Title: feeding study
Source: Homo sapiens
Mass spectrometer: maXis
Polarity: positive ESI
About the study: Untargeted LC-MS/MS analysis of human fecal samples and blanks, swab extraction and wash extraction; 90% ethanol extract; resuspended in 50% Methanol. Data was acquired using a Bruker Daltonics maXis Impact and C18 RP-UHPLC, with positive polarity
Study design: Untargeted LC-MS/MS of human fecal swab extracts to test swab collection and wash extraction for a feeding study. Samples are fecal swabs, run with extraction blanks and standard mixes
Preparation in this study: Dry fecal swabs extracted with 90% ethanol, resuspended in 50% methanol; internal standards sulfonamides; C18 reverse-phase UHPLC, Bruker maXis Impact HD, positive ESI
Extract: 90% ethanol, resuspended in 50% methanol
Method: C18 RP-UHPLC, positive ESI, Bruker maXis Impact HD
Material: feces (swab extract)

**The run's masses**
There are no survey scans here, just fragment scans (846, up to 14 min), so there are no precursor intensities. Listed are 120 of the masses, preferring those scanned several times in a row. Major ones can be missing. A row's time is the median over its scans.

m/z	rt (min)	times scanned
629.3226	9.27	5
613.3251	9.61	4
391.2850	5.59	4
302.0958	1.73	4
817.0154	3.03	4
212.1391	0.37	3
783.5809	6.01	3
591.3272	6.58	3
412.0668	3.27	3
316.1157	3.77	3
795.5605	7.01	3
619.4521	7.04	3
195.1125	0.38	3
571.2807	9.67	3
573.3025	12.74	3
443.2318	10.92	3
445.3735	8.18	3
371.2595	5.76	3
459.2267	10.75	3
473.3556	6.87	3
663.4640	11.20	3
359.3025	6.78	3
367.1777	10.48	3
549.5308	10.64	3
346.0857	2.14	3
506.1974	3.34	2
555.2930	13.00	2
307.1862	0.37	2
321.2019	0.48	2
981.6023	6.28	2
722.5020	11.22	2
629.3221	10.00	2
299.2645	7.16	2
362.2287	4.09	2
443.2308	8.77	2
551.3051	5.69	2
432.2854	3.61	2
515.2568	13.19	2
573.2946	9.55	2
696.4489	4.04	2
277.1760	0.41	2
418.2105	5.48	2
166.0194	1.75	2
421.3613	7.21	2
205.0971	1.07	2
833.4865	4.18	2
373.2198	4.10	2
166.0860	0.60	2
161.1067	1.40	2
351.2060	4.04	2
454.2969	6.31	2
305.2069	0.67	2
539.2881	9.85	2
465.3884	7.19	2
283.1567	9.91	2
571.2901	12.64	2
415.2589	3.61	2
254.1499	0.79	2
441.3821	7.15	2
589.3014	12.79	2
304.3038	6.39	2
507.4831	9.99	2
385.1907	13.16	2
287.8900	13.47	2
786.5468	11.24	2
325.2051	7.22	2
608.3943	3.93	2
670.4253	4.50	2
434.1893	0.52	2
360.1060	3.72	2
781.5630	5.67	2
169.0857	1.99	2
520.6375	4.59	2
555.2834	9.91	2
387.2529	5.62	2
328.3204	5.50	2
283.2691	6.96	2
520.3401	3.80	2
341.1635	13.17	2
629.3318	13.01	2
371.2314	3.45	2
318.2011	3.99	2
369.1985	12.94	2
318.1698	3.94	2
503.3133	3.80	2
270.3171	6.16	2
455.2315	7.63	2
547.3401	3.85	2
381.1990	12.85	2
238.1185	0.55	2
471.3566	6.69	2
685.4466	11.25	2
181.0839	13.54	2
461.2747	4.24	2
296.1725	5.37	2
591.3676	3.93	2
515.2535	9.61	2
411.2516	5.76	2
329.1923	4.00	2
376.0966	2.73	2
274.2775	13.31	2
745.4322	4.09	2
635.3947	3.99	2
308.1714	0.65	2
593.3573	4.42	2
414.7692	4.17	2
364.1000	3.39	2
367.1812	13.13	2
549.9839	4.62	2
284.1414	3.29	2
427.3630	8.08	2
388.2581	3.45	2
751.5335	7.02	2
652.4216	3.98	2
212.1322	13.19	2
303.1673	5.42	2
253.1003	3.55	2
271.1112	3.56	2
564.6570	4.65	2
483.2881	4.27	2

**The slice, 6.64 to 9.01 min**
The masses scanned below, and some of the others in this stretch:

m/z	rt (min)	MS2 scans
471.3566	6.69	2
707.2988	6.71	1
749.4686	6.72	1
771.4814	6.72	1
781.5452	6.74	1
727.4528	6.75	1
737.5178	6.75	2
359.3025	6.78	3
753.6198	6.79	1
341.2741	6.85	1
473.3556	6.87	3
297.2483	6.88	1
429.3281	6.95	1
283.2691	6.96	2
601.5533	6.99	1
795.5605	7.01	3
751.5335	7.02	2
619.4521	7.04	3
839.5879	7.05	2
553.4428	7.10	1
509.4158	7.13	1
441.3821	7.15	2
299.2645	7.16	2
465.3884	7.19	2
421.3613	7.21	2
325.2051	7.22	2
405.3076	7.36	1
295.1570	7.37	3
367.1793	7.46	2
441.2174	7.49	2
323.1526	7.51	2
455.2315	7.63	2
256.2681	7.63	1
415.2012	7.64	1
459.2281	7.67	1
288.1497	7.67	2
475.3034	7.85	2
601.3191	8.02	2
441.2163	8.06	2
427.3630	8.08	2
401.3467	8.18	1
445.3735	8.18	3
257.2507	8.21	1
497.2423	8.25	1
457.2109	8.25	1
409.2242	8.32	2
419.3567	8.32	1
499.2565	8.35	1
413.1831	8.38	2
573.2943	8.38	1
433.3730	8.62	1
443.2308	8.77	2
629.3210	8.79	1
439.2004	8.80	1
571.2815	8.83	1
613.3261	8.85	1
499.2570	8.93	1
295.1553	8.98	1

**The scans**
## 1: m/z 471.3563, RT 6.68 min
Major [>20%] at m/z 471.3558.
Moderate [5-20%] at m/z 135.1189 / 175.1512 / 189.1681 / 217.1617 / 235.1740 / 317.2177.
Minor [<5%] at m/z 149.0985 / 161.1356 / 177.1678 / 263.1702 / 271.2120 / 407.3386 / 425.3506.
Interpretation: Losses from the precursor: CH2O2 to 425.3506, CH2O2 + H2O to 407.3386. No formula scored well. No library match.

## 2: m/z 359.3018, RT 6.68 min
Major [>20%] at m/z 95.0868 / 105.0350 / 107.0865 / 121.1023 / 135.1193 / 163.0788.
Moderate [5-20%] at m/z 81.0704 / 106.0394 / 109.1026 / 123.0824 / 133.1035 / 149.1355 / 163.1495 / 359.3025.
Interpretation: Low-mass fragments fit 163.1495 C12H19+, 121.1023 C9H13+, 109.1026 C8H13+, 107.0865 C8H11+, 95.0868 C7H11+, 81.0704 C6H9+. No formula scored well. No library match.

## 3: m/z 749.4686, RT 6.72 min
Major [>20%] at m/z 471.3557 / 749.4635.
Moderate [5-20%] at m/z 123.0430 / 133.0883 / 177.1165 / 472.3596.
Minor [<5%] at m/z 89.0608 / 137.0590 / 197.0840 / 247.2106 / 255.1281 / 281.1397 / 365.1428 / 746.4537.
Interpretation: Low-mass fragments fit 89.0608 C4H9O2+. No formula scored well. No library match.

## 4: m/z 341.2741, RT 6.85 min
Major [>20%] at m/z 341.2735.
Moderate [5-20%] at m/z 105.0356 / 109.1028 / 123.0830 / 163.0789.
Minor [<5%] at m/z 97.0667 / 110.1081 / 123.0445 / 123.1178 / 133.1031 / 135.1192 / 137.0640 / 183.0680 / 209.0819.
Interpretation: Low-mass fragments fit 123.1178 C9H15+, 109.1028 C8H13+. No formula scored well. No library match.

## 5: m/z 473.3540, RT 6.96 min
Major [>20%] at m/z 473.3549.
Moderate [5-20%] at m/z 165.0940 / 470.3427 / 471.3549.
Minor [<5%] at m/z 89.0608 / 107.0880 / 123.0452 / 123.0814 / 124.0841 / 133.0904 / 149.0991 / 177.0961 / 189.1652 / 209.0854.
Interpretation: Low-mass fragments fit 89.0608 C4H9O2+. Often a marker: 89.0608 (polyethylene glycol unit); isomers are possible. No formula scored well. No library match.

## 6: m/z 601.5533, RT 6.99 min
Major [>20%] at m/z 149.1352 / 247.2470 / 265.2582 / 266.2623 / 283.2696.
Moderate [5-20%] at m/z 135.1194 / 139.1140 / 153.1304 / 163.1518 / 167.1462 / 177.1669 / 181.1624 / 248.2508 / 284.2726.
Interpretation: No formula scored well. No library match.

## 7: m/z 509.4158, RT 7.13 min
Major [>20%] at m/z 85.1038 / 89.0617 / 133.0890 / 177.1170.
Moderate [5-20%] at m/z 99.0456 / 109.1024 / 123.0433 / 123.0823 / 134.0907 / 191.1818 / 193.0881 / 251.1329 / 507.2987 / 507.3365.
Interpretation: Low-mass fragments fit 109.1024 C8H13+, 99.0456 C5H7O2+. No formula scored well. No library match.

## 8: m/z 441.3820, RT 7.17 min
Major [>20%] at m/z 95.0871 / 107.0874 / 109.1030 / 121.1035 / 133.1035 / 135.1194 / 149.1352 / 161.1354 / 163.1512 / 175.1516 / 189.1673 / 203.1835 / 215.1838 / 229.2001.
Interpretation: Low-mass fragments fit 95.0871 C7H11+. No formula scored well. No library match.

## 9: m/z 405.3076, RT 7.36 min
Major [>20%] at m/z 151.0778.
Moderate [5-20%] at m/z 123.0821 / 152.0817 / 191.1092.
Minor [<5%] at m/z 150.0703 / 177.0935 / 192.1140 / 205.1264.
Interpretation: Best ion formula, uncertain: C27H42NaO+. Another ion of the same compound would help confirm this. Much of the strong signal is not assigned to this ion.

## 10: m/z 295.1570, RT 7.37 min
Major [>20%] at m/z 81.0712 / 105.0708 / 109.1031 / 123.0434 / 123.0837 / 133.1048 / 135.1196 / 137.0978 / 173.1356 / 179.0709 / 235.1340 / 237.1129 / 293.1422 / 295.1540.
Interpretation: Losses from the precursor: C2H4O2 to 235.1340, C6H10O5 to 133.1048. Low-mass fragments fit 81.0712 C6H9+. No formula scored well. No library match.

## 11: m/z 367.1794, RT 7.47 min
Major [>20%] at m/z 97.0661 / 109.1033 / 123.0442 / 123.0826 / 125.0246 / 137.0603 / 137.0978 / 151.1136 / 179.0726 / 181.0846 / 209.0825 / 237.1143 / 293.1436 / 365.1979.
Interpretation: Best ion formula, uncertain: C19H27O7+. This scan alone may not settle the call.

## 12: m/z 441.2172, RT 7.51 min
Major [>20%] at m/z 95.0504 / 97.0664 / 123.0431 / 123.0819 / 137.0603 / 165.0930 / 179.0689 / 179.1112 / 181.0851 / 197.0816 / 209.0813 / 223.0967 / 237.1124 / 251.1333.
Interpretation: Low-mass fragments fit 97.0664 C6H9O+. No formula scored well. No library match.

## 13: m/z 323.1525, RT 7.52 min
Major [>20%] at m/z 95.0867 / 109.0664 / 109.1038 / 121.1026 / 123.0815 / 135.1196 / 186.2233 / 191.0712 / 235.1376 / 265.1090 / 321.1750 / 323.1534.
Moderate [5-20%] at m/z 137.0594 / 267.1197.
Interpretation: Low-mass fragments fit 121.1026 C9H13+, 109.0664 C7H9O+, 95.0867 C7H11+. No formula scored well. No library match.

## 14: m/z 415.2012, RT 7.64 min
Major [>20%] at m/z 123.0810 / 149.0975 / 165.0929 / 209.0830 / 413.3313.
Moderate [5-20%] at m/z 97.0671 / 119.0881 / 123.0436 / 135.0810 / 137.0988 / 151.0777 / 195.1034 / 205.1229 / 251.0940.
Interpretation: No formula scored well. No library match.

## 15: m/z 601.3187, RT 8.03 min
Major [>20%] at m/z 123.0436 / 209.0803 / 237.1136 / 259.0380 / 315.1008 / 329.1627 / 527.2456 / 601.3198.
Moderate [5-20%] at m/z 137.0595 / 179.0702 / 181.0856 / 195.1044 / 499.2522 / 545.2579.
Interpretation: Losses from the precursor: C4H8 to 545.2579. No formula scored well. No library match.

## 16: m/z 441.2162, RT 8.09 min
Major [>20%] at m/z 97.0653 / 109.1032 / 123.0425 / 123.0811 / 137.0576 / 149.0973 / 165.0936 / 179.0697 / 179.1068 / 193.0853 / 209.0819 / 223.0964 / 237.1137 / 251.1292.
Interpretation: No formula scored well. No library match.

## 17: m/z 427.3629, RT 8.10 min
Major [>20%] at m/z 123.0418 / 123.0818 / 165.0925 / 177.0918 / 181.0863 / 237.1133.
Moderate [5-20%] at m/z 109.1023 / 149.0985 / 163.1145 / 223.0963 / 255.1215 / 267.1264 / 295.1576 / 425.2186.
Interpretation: Low-mass fragments fit 109.1023 C8H13+. No formula scored well. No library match.

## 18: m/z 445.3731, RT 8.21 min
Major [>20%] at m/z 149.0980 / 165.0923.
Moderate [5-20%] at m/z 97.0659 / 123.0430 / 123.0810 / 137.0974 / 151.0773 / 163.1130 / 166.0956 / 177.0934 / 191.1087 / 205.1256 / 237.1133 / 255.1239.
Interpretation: Best ion formula, uncertain: C29H49O3+. This scan alone may not settle the call.
Peak assignments:
  97.0659 C6H9O+
  123.0430 C7H7O2+
  137.0974 C9H13O+
  163.1130 C11H15O+
  165.0923 C10H13O2+

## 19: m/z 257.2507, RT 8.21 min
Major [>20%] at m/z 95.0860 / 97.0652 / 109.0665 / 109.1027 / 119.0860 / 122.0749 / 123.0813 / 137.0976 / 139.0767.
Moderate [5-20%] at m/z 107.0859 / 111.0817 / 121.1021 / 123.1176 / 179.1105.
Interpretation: Ion C16H33O2+, likely [M+H]+ of C16H32O2; structure open.

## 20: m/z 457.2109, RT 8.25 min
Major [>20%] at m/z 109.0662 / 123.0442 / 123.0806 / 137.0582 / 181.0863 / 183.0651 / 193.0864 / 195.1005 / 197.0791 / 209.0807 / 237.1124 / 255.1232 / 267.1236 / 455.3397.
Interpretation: Low-mass fragments fit 109.0662 C7H9O+. No formula scored well. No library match.

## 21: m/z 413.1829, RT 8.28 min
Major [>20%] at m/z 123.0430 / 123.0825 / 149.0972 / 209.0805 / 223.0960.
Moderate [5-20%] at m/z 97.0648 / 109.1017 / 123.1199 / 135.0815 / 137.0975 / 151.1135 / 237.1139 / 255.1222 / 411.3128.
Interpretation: Low-mass fragments fit 137.0975 C9H13O+, 109.1017 C8H13+. Formula candidates: C19H30N2O6P+, score 0.12. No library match.

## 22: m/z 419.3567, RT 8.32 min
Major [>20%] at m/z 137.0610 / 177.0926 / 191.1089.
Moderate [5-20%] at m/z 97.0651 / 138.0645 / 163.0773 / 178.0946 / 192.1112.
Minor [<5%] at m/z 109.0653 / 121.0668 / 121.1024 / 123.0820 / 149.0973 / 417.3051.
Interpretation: Tentatively Cc1cc(O)cc2c1OC(C)(CCCC(C)CCCC(C)CCCC(C)CO)CC2 or a related isomer (C27H46O3, [M+H]+). Likely class: Prenol lipids.
Ranked candidates for C27H46O3 [M+H]+:
  0.30 Cc1cc(O)cc2c1OC(C)(CCCC(C)CCCC(C)CCCC(C)CO)CC2
  0.70 not listed
Peak assignments:
  97.0651 C6H9O+
  109.0653 C7H9O+
  121.1024 C9H13+
  137.0610 C8H9O2+
  149.0973 C10H13O+
  177.0926 C11H13O2+

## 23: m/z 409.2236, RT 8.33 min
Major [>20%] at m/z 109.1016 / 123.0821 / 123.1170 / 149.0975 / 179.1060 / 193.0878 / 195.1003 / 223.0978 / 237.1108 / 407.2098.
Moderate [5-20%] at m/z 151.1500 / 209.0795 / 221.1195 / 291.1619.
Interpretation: Low-mass fragments fit 109.1016 C8H13+. Formula candidates: C22H33O7+, score 0.46; C23H29N4O3+, score 0.14. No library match.

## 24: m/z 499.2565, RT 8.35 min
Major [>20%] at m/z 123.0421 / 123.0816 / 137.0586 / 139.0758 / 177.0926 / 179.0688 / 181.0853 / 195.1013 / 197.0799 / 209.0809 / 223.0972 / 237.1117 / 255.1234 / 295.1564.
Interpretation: Best ion formula, uncertain: C23H40NaO10+.
Peak assignments:
  139.0758 C8H11O2+
  177.0926 C11H13O2+
  181.0853 C10H13O3+
  195.1013 C11H15O3+
  209.0809 C11H13O4+
  223.0972 C12H15O4+
  255.1234 C13H19O5+
  295.1564 C16H23O5+

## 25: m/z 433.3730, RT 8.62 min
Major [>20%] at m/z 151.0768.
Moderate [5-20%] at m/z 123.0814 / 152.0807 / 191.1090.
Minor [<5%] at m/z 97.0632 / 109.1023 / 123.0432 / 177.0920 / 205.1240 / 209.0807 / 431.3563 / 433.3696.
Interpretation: Best ion formula, uncertain: C28H49O3+. This scan alone may not settle the call.
Ranked candidates for C28H48O3 [M+H]+:
  0.20 13'-Hydroxy-gamma-tocopherol, Cc1c(O)cc2c(c1C)OC(C)(CCCC(C)CCCC(C)CCCC(C)CO)CC2
  0.03 Cc1cc(O)c(C)c2c1OC(C)(CCCC(C)CCCC(C)CCCC(C)CO)CC2 (in silico)
  0.77 not listed
Peak assignments:
  151.0768 C9H11O2+
  177.0920 C11H13O2+
  433.3696 C28H49O3+ (precursor)

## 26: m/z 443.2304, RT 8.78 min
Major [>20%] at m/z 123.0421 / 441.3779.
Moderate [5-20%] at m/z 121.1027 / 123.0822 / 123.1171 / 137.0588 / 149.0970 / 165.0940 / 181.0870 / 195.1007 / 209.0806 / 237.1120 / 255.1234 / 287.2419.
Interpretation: Low-mass fragments fit 123.1171 C9H15+, 121.1027 C9H13+. No formula scored well. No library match.

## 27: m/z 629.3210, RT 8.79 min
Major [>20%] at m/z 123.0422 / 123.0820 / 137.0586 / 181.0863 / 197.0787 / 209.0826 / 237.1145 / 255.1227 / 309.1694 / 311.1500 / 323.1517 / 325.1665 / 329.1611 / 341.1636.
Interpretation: No formula scored well. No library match.

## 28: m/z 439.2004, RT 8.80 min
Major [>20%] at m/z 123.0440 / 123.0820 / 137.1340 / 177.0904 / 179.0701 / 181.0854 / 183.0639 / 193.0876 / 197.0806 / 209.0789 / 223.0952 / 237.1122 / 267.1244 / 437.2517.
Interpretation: Low-mass fragments fit 137.1340 C10H17+. No formula scored well. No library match.

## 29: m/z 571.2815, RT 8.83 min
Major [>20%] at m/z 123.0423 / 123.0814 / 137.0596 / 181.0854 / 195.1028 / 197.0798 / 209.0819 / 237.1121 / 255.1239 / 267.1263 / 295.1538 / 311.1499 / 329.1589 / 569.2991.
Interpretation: Formula candidates: C32H44O7P+, score 0.11. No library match.

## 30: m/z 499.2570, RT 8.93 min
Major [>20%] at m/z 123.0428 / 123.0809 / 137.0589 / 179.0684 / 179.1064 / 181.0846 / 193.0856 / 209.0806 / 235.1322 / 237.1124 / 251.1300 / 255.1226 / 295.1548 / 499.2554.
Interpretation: Formula candidates: C25H39O10+, score 0.15. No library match.

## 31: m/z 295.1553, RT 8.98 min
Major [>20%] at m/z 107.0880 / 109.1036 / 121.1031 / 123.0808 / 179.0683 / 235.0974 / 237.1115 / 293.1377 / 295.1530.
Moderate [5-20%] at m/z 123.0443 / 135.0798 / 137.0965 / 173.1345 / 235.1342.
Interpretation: Losses from the precursor: C2H4O2 to 235.1342. Formula candidates: C16H23O5+, score 0.55. Top candidate: [M+H]+ of C16H22O5. Under C16H23O5+: assigned ions: 237.1115 C13H17O4+, 235.1342 C14H19O3+, 235.0974 C13H15O4+, 179.0683 C10H11O3+, 137.0965 C9H13O+, 135.0798 C9H11O+, 123.0443 C7H7O2+. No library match.

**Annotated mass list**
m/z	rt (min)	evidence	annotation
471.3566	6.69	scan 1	unknown
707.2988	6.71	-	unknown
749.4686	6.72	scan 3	unknown
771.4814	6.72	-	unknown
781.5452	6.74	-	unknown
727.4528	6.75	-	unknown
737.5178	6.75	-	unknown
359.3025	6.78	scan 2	unknown
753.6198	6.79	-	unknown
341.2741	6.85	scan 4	unknown
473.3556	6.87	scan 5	unknown
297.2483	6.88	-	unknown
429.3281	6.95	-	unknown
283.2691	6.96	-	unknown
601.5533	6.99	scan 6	unknown
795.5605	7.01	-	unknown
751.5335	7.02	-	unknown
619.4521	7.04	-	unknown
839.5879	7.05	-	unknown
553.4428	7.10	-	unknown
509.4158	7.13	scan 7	unknown
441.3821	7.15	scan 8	unknown
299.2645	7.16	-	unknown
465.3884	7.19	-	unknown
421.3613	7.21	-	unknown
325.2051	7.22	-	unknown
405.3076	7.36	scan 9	tentatively C27H42NaO+ (the spectrum may be mixed)
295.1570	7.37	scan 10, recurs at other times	unknown (perhaps background, or a peak's tail)
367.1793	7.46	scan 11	tentatively C19H27O7+
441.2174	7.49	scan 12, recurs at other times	unknown (perhaps background, or a peak's tail)
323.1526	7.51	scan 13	unknown
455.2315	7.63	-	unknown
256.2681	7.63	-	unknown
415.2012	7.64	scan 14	unknown
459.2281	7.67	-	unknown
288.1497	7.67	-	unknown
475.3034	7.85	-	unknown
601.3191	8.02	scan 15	unknown
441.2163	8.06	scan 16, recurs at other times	unknown (perhaps background, or a peak's tail)
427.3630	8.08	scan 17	unknown
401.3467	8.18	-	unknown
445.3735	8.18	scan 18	tentatively C29H49O3+
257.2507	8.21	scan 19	probably C16H32O2 [M+H]+
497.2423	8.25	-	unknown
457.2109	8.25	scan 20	unknown
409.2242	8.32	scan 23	unknown
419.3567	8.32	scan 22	tentatively Cc1cc(O)cc2c1OC(C)(CCCC(C)CCCC(C)CCCC(C)CO)CC2 or an isomer, C27H46O3 [M+H]+
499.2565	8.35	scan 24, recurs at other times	tentatively C23H40NaO10+ (perhaps background, or a peak's tail)
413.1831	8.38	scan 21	unknown
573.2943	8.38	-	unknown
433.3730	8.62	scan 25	tentatively C28H49O3+
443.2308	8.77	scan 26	unknown
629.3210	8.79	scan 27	unknown
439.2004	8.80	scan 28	unknown
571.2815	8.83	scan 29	unknown
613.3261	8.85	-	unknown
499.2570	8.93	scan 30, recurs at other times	unknown (perhaps background, or a peak's tail)
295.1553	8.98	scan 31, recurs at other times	unknown (perhaps background, or a peak's tail)